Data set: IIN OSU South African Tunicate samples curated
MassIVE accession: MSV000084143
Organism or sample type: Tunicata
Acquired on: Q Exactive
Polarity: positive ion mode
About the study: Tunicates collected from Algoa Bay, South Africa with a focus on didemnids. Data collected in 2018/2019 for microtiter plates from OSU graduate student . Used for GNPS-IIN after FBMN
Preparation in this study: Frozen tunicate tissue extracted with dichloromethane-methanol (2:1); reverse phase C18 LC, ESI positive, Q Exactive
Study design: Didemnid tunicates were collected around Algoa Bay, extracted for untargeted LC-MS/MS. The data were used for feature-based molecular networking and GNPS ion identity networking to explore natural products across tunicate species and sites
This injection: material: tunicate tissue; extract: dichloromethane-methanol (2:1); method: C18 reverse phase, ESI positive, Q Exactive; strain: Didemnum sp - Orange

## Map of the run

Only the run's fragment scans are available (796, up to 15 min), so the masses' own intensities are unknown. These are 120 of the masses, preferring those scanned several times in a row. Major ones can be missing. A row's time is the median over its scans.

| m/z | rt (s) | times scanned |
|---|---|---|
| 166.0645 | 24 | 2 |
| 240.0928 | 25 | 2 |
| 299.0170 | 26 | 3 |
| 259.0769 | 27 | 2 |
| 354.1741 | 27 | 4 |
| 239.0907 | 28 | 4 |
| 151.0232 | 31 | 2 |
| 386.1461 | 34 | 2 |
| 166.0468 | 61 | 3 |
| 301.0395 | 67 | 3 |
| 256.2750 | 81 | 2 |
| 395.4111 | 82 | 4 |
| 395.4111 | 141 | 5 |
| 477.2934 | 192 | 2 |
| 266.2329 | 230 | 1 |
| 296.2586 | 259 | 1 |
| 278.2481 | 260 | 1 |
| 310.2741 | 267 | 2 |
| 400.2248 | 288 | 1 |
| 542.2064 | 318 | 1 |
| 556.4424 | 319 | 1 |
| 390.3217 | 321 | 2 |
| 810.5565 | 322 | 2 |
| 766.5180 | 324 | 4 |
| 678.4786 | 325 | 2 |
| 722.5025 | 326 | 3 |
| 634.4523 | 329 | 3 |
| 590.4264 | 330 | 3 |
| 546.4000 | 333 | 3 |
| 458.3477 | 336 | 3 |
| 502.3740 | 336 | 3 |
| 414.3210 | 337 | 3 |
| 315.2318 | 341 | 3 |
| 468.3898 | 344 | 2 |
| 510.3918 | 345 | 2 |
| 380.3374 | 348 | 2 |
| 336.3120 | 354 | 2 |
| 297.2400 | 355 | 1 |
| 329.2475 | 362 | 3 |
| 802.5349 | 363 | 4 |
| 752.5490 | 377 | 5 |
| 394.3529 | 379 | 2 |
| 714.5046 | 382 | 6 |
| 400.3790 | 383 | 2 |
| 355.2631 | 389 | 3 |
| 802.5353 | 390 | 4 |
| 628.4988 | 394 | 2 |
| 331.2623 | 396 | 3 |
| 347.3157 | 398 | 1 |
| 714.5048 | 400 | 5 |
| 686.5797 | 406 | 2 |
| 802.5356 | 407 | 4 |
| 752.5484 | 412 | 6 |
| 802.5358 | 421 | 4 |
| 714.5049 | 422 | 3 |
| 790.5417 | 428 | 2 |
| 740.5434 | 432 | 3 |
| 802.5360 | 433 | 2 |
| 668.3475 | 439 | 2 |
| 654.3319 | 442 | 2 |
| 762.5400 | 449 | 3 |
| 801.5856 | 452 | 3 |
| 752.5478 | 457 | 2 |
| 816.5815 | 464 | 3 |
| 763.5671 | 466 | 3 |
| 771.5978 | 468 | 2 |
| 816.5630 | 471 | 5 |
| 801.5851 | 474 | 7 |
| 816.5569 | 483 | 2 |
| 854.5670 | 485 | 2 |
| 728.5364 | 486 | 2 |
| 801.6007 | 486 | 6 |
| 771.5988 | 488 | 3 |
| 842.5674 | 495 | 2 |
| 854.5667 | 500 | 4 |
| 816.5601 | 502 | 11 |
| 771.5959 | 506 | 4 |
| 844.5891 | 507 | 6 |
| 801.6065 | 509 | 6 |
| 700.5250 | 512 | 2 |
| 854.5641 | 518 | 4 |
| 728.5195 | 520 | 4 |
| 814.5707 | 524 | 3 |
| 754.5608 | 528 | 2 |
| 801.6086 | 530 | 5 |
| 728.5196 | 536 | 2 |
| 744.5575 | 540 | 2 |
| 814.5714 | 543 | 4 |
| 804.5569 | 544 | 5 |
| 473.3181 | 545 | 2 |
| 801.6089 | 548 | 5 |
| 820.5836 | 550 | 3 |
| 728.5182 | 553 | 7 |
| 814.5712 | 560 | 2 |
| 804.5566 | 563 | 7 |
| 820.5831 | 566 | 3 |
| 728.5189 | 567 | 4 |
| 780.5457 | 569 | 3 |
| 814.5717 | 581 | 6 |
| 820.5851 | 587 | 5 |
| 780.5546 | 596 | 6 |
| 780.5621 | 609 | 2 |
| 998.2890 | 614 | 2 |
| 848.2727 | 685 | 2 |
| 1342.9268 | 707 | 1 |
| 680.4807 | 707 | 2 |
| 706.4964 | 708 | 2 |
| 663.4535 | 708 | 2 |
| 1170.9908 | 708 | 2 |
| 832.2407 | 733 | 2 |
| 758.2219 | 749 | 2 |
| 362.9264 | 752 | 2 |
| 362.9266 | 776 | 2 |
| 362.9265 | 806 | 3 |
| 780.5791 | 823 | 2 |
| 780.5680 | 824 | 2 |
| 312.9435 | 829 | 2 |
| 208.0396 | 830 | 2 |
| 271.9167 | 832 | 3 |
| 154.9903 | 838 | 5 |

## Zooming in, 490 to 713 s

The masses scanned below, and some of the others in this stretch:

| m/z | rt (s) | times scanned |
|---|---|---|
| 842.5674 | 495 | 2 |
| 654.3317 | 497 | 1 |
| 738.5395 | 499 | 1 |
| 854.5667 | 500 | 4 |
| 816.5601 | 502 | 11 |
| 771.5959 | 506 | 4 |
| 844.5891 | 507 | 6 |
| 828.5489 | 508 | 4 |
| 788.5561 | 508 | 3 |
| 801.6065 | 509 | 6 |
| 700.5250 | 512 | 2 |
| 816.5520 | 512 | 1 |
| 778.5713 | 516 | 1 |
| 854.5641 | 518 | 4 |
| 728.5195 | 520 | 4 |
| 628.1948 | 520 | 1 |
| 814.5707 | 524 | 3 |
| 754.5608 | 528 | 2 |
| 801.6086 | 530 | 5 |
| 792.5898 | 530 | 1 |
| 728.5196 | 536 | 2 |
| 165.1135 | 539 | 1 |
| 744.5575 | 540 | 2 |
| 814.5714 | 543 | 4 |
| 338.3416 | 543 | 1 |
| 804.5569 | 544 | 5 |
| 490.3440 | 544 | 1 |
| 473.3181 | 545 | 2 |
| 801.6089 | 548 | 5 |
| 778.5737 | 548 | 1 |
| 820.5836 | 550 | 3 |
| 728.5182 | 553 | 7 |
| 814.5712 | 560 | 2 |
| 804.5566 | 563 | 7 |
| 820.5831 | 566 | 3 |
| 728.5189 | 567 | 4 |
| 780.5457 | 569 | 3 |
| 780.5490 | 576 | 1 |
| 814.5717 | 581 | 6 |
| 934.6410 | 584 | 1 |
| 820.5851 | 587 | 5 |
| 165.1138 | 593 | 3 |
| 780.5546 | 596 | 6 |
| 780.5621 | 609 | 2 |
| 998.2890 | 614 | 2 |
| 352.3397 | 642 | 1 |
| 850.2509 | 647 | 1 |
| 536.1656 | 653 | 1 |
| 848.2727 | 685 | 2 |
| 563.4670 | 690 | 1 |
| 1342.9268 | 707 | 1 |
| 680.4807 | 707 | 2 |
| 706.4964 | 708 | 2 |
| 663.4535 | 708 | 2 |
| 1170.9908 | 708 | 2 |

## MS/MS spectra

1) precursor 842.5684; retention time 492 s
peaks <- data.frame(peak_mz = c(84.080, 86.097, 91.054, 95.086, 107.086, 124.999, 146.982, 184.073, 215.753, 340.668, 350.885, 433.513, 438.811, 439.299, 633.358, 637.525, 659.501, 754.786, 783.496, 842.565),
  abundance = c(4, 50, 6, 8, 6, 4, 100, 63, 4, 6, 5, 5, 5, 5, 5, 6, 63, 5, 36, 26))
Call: Ion formula probably C47H82NNaO8P+. Estimated probability 0.51.
Annotated peaks: 86.097: C5H12N+ | 91.054: C7H7+ | 95.086: C7H11+ | 107.086: C8H11+ | 146.982: C2H5NaO4P+ | 633.358: C35H54O8P+ | 783.496: C44H73NaO8P+ (C3H9N lost) | 842.565: C47H82NNaO8P+ (precursor)

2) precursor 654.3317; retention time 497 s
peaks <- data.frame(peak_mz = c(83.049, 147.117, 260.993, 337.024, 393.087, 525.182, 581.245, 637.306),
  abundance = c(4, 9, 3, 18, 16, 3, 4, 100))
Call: Tentatively CC(C)(C)c1ccc(OP2(=O)OCC3(CO2)COP(=O)(Oc2ccc(C(C)(C)C)cc2C(C)(C)C)OC3)c(C(C)(C)C)c1 (C33H50O8P2, [M+NH4]+). Estimated probability 0.62.
Annotated peaks: 83.049: C5H7O+ | 147.117: C11H15+ | 337.024: C11H15O8P2+ | 393.087: C15H23O8P2+ | 637.306: C33H51O8P2+ (NH3 lost)
Candidates for C33H50O8P2 [M+NH4]+, with the chance of each: CC(C)(C)c1ccc(OP2(=O)OCC3(CO2)COP(=O)(Oc2ccc(C(C)(C)C)cc2C(C)(C)C)OC3)c(C(C)(C)C)c1: 0.62 | none of these: 0.38

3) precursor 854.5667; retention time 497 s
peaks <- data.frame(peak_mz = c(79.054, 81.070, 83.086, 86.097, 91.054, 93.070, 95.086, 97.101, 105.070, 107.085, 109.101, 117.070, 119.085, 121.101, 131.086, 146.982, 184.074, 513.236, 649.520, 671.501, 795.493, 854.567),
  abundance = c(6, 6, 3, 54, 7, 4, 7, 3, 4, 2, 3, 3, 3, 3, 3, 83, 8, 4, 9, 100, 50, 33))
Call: Ion C48H82NNaO8P+, likely [M+Na]+ of C48H82NO8P; structure open. Estimated probability 0.94.
Annotated peaks: 79.054: C6H7+ | 81.070: C6H9+ | 86.097: C5H12N+ | 91.054: C7H7+ | 93.070: C7H9+ | 95.086: C7H11+ | 105.070: C8H9+ | 146.982: C2H5NaO4P+ | 795.493: C45H73NaO8P+ (C3H9N lost) | 854.567: C48H82NNaO8P+ (precursor)

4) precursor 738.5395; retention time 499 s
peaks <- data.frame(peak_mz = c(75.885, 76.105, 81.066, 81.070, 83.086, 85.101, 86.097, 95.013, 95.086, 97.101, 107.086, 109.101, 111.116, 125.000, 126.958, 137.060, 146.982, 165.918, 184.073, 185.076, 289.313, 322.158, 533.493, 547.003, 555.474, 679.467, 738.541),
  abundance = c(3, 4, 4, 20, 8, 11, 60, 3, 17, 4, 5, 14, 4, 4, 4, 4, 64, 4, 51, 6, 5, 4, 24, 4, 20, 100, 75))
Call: Ion formula probably C40H78NNaO7P+. Estimated probability 0.78.
Annotated peaks: 81.070: C6H9+ | 83.086: C6H11+ | 85.101: C6H13+ | 86.097: C5H12N+ | 95.086: C7H11+ | 97.101: C7H13+ | 107.086: C8H11+ | 109.101: C8H13+ | 111.116: C8H15+ | 126.958: C4O3P+ | 146.982: C2H5NaO4P+ | 555.474: C35H64NaO3+ (C5H14NO4P lost) | 679.467: C37H69NaO7P+ (C3H9N lost) | 738.541: C40H78NNaO7P+ (precursor)

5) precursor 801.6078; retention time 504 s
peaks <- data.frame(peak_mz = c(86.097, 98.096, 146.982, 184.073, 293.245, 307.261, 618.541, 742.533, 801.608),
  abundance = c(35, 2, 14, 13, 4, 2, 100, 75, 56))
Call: Ion C42H87N2NaO8P+, likely [M+Na]+ of C42H87N2O8P; structure open. Estimated probability 0.84.
Annotated peaks: 86.097: C5H12N+ | 146.982: C2H5NaO4P+ | 618.541: C37H73NNaO4+ (C5H14NO4P lost) | 742.533: C39H78NNaO8P+ (C3H9N lost) | 801.608: C42H87N2NaO8P+ (precursor)

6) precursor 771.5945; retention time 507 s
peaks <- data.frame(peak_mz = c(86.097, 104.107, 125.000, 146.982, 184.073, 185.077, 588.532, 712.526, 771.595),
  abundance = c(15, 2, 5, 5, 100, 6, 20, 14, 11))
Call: Ion formula probably C41H85N2NaO7P+. This scan alone may not settle the call. Estimated probability 0.69.
Annotated peaks: 86.097: C5H12N+ | 146.982: C2H5NaO4P+ | 712.526: C38H76NNaO7P+ (C3H9N lost) | 771.595: C41H85N2NaO7P+ (precursor)

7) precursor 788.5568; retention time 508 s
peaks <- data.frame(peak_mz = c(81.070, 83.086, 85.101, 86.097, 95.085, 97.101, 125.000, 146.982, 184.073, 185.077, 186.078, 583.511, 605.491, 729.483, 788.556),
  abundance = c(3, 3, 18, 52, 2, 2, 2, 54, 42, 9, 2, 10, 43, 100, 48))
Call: Ion C44H80NNaO7P+, likely [M+Na]+ of C44H80NO7P; structure open. Estimated probability 0.89. Class: Glycerophospholipids.
Annotated peaks: 85.101: C6H13+ | 86.097: C5H12N+ | 146.982: C2H5NaO4P+ | 729.483: C41H71NaO7P+ (C3H9N lost) | 788.556: C44H80NNaO7P+ (precursor)

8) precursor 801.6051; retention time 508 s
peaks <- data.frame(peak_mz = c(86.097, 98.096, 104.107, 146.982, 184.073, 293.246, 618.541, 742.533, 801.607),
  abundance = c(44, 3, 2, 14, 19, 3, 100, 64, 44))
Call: Ion C42H87N2NaO8P+, likely [M+Na]+ of C42H87N2O8P; structure open. This scan alone may not settle the call. Estimated probability 0.75.
Annotated peaks: 86.097: C5H12N+ | 146.982: C2H5NaO4P+ | 618.541: C37H73NNaO4+ (C5H14NO4P lost) | 742.533: C39H78NNaO8P+ (C3H9N lost) | 801.607: C42H87N2NaO8P+ (precursor)

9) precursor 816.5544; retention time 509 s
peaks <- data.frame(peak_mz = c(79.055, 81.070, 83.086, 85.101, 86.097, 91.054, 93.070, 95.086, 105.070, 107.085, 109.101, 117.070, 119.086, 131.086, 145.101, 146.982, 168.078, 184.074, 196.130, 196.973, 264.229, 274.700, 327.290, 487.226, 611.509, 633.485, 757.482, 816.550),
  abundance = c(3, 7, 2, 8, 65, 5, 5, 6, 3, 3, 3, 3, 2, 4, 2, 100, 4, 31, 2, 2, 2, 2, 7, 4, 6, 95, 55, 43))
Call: Ion C45H80NNaO8P+, likely [M+Na]+ of C45H80NO8P; structure open. This scan alone may not settle the call. Estimated probability 0.82.
Annotated peaks: 81.070: C6H9+ | 85.101: C6H13+ | 86.097: C5H12N+ | 91.054: C7H7+ | 93.070: C7H9+ | 95.086: C7H11+ | 131.086: C10H11+ | 146.982: C2H5NaO4P+ | 327.290: C20H39O3+ | 757.482: C42H71NaO8P+ (C3H9N lost) | 816.550: C45H80NNaO8P+ (precursor)

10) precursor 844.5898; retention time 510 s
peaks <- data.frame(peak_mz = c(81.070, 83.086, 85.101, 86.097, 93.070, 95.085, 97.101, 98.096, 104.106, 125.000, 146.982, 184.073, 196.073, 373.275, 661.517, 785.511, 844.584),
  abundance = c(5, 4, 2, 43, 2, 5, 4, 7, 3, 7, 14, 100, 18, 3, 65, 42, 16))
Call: By mass alone: 98.096 C6H12N+, 86.097 C5H12N+.

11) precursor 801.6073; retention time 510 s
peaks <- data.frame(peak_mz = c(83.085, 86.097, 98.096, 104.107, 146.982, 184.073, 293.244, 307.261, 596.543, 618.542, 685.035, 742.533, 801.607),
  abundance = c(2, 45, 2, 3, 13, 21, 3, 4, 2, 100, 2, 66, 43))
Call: Ion C42H87N2NaO8P+, likely [M+Na]+ of C42H87N2O8P; structure open. Estimated probability 0.84.
Annotated peaks: 86.097: C5H12N+ | 146.982: C2H5NaO4P+ | 742.533: C39H78NNaO8P+ (C3H9N lost) | 801.607: C42H87N2NaO8P+ (precursor)

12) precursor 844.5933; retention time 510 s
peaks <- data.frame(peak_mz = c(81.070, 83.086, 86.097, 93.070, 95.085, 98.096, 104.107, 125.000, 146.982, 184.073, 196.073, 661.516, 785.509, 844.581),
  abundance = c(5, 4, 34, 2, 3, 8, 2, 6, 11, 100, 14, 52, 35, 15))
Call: By mass alone: 98.096 C6H12N+, 86.097 C5H12N+.

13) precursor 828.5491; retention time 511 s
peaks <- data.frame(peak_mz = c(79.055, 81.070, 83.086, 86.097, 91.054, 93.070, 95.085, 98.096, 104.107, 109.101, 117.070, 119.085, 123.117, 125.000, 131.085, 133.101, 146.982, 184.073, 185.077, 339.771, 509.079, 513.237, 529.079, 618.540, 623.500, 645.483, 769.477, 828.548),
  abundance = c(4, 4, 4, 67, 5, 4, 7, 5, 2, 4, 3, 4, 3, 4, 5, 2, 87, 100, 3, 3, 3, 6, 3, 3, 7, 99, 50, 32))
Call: Ion formula probably C46H80NNaO8P+. Estimated probability 0.85.
Annotated peaks: 81.070: C6H9+ | 86.097: C5H12N+ | 91.054: C7H7+ | 93.070: C7H9+ | 95.085: C7H11+ | 98.096: C6H12N+ | 119.085: C9H11+ | 131.085: C10H11+ | 146.982: C2H5NaO4P+ | 513.237: C27H39NaO6P+ | 769.477: C43H71NaO8P+ (C3H9N lost) | 828.548: C46H80NNaO8P+ (precursor)

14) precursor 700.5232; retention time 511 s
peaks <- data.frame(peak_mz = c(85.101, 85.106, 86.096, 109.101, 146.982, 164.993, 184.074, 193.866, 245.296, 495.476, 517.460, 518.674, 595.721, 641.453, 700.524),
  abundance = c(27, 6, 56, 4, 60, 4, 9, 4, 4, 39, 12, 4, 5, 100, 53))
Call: Likely the lipid PC O-29:0 (C37H76NO7P, [M+Na]+). Estimated probability 0.81.
Annotated peaks: 85.101: C6H13+ | 86.096: C5H12N+ | 109.101: C8H13+ | 146.982: C2H5NaO4P+ | 495.476: C32H63O3+ | 641.453: C34H67NaO7P+ (C3H9N lost) | 700.524: C37H76NNaO7P+ (precursor)

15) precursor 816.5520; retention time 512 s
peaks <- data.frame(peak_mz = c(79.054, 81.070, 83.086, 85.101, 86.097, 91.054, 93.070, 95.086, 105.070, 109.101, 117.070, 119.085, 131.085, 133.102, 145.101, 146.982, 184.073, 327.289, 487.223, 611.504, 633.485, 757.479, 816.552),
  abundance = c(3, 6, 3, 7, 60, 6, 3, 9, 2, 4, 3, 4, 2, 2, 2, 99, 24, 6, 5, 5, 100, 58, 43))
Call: Ion C45H80NNaO8P+, likely [M+Na]+ of C45H80NO8P; structure open. Estimated probability 0.90.
Annotated peaks: 81.070: C6H9+ | 85.101: C6H13+ | 86.097: C5H12N+ | 91.054: C7H7+ | 95.086: C7H11+ | 119.085: C9H11+ | 146.982: C2H5NaO4P+ | 327.289: C20H39O3+ | 487.223: C25H37NaO6P+ | 757.479: C42H71NaO8P+ (C3H9N lost) | 816.552: C45H80NNaO8P+ (precursor)

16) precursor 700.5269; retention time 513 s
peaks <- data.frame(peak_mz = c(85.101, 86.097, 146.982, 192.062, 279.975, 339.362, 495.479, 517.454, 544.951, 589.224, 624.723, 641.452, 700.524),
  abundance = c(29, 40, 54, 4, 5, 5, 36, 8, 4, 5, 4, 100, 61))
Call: Losses from the precursor: C3H9N to 641.452. By mass alone: 86.097 C5H12N+, 85.101 C6H13+.

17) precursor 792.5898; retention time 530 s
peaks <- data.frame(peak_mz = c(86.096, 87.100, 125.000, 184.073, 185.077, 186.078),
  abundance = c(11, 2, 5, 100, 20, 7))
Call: [M+H]+ of PC O-38:6, C46H82NO7P (rule-based lipid annotation). Sum composition; the individual chains are not resolved.
Annotated peaks: 86.096: C5H12N+ | 125.000: C2H6O4P+ | 184.073: C5H15NO4P+

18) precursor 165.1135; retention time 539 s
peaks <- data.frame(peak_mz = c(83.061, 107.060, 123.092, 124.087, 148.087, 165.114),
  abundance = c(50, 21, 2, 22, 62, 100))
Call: The ion is C8H13N4+. Estimated probability 1.00.
Annotated peaks: 83.061: C4H7N2+ (C4H6N2 lost) | 107.060: C6H7N2+ (C2H6N2 lost) | 124.087: C6H10N3+ (C2H3N lost) | 148.087: C8H10N3+ (NH3 lost) | 165.114: C8H13N4+ (precursor)

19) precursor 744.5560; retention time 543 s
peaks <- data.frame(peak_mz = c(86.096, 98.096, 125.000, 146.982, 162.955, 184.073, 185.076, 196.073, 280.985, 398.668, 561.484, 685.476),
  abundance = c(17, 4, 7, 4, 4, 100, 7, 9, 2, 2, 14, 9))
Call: Ion C41H79NO8P+, likely [M+H]+ of C41H78NO8P; structure open. Estimated probability 0.95.
Annotated peaks: 86.096: C5H12N+ | 125.000: C2H6O4P+ | 184.073: C5H15NO4P+ | 196.073: C6H15NO4P+ | 685.476: C38H70O8P+ (C3H9N lost)

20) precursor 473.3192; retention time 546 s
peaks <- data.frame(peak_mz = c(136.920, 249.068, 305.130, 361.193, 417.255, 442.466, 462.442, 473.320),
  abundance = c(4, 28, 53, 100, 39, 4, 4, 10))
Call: Ion C29H46O3P+, likely [M+H]+ of C29H45O3P; structure open. Estimated probability 0.92. Class: Benzene and substituted derivatives.
Annotated peaks: 249.068: C13H14O3P+ | 305.130: C17H22O3P+ (C12H24 lost) | 361.193: C21H30O3P+ (C8H16 lost) | 417.255: C25H38O3P+ (C4H8 lost) | 473.320: C29H46O3P+ (precursor)
Candidates for C29H45O3P [M+H]+, with the chance of each: CC(C)(C)c1ccc(OP(C)(=O)Oc2ccc(C(C)(C)C)cc2C(C)(C)C)c(C(C)(C)C)c1: 0.25 | bis(2,4-ditert-butylphenyl) methyl phosphite, COP(Oc1ccc(C(C)(C)C)cc1C(C)(C)C)Oc1ccc(C(C)(C)C)cc1C(C)(C)C: 0.14 | Cc1cc(C(C)(C)C)c(OP(O)Oc2ccc(C(C)(C)C)cc2C(C)(C)C)c(C(C)(C)C)c1: 0.11 | none of these: 0.50

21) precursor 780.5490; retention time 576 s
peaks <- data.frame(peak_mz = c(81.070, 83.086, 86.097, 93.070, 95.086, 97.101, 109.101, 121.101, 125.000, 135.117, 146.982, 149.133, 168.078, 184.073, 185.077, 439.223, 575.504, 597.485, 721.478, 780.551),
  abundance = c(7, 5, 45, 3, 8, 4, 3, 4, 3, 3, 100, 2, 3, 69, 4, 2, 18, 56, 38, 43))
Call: Ion C42H80NNaO8P+, likely [M+Na]+ of C42H80NO8P; structure open. Estimated probability 0.98.
Annotated peaks: 81.070: C6H9+ | 83.086: C6H11+ | 86.097: C5H12N+ | 95.086: C7H11+ | 121.101: C9H13+ | 146.982: C2H5NaO4P+ | 721.478: C39H71NaO8P+ (C3H9N lost) | 780.551: C42H80NNaO8P+ (precursor)

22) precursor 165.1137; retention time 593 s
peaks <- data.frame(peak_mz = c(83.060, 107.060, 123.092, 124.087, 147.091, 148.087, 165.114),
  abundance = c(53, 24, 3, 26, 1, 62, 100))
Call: The ion is C8H13N4+. Estimated probability 1.00.
Annotated peaks: 83.060: C4H7N2+ (C4H6N2 lost) | 107.060: C6H7N2+ (C2H6N2 lost) | 123.092: C7H11N2+ (CH2N2 lost) | 124.087: C6H10N3+ (C2H3N lost) | 148.087: C8H10N3+ (NH3 lost) | 165.114: C8H13N4+ (precursor)

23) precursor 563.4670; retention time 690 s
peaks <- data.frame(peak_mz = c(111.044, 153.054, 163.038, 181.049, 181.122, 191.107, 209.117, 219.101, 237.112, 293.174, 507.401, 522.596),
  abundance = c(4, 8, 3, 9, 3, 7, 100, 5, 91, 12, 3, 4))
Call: Ion C35H63O5+, likely [M+H]+ of C35H62O5; structure open. Estimated probability 0.97.
Annotated peaks: 153.054: C8H9O3+ | 181.049: C9H9O4+ | 191.107: C12H15O2+ | 209.117: C12H17O3+ | 219.101: C13H15O3+ | 237.112: C13H17O4+ | 293.174: C17H25O4+

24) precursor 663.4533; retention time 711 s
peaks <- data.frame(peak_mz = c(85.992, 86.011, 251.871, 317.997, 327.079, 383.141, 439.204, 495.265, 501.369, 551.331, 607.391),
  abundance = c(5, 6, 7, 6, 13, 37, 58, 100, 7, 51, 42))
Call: Neutral formula C42H63O4P ([M+H]+); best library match Tris(2,4-di-tert-butylphenyl)phosphate, SMILES C(C)(C)(C)c1cc(C(C)(C)C)ccc1OP(=O)(Oc1ccc(C(C)(C)C)cc1C(C)(C)C)Oc1ccc(C(C)(C)C)cc1C(C)(C)C.
Annotated peaks: 383.141: C22H24O4P+ | 439.204: C26H32O4P+ | 495.265: C30H40O4P+ (C12H24 lost) | 551.331: C34H48O4P+ (C8H16 lost) | 607.391: C38H56O4P+ (C4H8 lost)

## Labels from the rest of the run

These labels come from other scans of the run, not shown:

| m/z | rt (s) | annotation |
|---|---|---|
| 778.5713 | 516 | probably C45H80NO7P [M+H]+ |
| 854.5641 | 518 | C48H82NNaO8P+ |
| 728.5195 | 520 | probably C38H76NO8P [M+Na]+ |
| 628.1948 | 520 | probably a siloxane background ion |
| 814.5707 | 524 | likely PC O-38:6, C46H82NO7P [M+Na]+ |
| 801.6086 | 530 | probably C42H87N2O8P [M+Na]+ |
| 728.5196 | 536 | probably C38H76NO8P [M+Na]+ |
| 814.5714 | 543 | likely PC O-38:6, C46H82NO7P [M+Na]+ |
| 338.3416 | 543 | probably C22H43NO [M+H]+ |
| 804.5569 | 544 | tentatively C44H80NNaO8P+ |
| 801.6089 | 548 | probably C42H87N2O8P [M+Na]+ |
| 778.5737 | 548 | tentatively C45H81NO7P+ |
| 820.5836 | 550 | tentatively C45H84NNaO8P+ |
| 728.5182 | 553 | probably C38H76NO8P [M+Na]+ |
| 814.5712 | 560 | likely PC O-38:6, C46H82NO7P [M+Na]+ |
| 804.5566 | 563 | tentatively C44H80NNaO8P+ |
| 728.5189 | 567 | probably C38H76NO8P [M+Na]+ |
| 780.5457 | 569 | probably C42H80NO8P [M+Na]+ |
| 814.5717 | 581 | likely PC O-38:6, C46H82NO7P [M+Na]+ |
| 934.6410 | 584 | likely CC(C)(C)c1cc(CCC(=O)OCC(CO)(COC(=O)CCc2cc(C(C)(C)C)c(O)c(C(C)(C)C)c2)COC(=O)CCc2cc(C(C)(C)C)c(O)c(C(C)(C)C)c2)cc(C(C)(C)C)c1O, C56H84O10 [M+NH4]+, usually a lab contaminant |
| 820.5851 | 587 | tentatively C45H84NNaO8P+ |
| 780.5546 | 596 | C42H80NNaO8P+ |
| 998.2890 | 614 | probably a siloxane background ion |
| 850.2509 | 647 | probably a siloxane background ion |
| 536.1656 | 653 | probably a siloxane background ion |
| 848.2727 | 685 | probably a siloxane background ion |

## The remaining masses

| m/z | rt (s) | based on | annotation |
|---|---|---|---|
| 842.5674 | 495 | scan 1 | tentatively C47H82NNaO8P+ |
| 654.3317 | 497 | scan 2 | tentatively CC(C)(C)c1ccc(OP2(=O)OCC3(CO2)COP(=O)(Oc2ccc(C(C)(C)C)cc2C(C)(C)C)OC3)c(C(C)(C)C)c1, C33H50O8P2 [M+NH4]+, usually a lab contaminant |
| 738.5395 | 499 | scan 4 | tentatively C40H78NNaO7P+ |
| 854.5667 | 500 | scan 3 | probably C48H82NO8P [M+Na]+ |
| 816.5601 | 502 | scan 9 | probably C45H80NO8P [M+Na]+ |
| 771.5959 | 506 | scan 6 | tentatively C41H85N2NaO7P+ |
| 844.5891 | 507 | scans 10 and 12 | unassigned |
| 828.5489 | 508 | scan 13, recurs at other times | tentatively C46H80NNaO8P+ (perhaps background, or a peak's tail) |
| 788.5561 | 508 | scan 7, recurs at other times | probably C44H80NO7P [M+Na]+ (perhaps background, or a peak's tail) |
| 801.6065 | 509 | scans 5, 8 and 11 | probably C42H87N2O8P [M+Na]+ |
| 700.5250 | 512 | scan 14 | likely PC O-29:0, C37H76NO7P [M+Na]+ |
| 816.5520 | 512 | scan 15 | probably C45H80NO8P [M+Na]+ |
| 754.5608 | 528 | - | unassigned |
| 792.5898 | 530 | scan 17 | PC O-38:6, C46H82NO7P [M+H]+ |
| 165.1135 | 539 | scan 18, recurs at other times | C8H13N4+ (perhaps background, or a peak's tail) |
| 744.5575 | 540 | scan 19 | probably C41H78NO8P [M+H]+ |
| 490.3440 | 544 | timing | probably [M+NH4]+ of the molecule that gives 473.3181 (C29H45O3P) |
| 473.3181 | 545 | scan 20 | probably C29H45O3P [M+H]+ |
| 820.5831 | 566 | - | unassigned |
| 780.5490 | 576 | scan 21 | probably C42H80NO8P [M+Na]+ |
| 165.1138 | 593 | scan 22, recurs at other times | C8H13N4+ (perhaps background, or a peak's tail) |
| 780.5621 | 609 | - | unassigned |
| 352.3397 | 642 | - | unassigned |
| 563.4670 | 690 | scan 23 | probably C35H62O5 [M+H]+ |
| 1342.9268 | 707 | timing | probably [2M+NH4]+ of the molecule that gives 663.4535 (putatively Tris(2,4-di-tert-butylphenyl)phosphate), usually a lab contaminant |
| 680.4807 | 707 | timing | probably [M+NH4]+ of the molecule that gives 663.4535 (putatively Tris(2,4-di-tert-butylphenyl)phosphate), usually a lab contaminant |
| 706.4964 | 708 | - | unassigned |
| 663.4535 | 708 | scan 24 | putatively Tris(2,4-di-tert-butylphenyl)phosphate, C42H63O4P [M+H]+, usually a lab contaminant |
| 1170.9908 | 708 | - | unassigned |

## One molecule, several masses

- At 545 s, 2 masses probably come from one molecule, C29H45O3P: 473.3181 [M+H]+ and 490.3440 [M+NH4]+.
- At 708 s, 3 masses probably come from one molecule, putatively Tris(2,4-di-tert-butylphenyl)phosphate (C42H63O4P), usually a lab contaminant: 663.4535 [M+H]+, 680.4807 [M+NH4]+ and 1342.9268 [2M+NH4]+.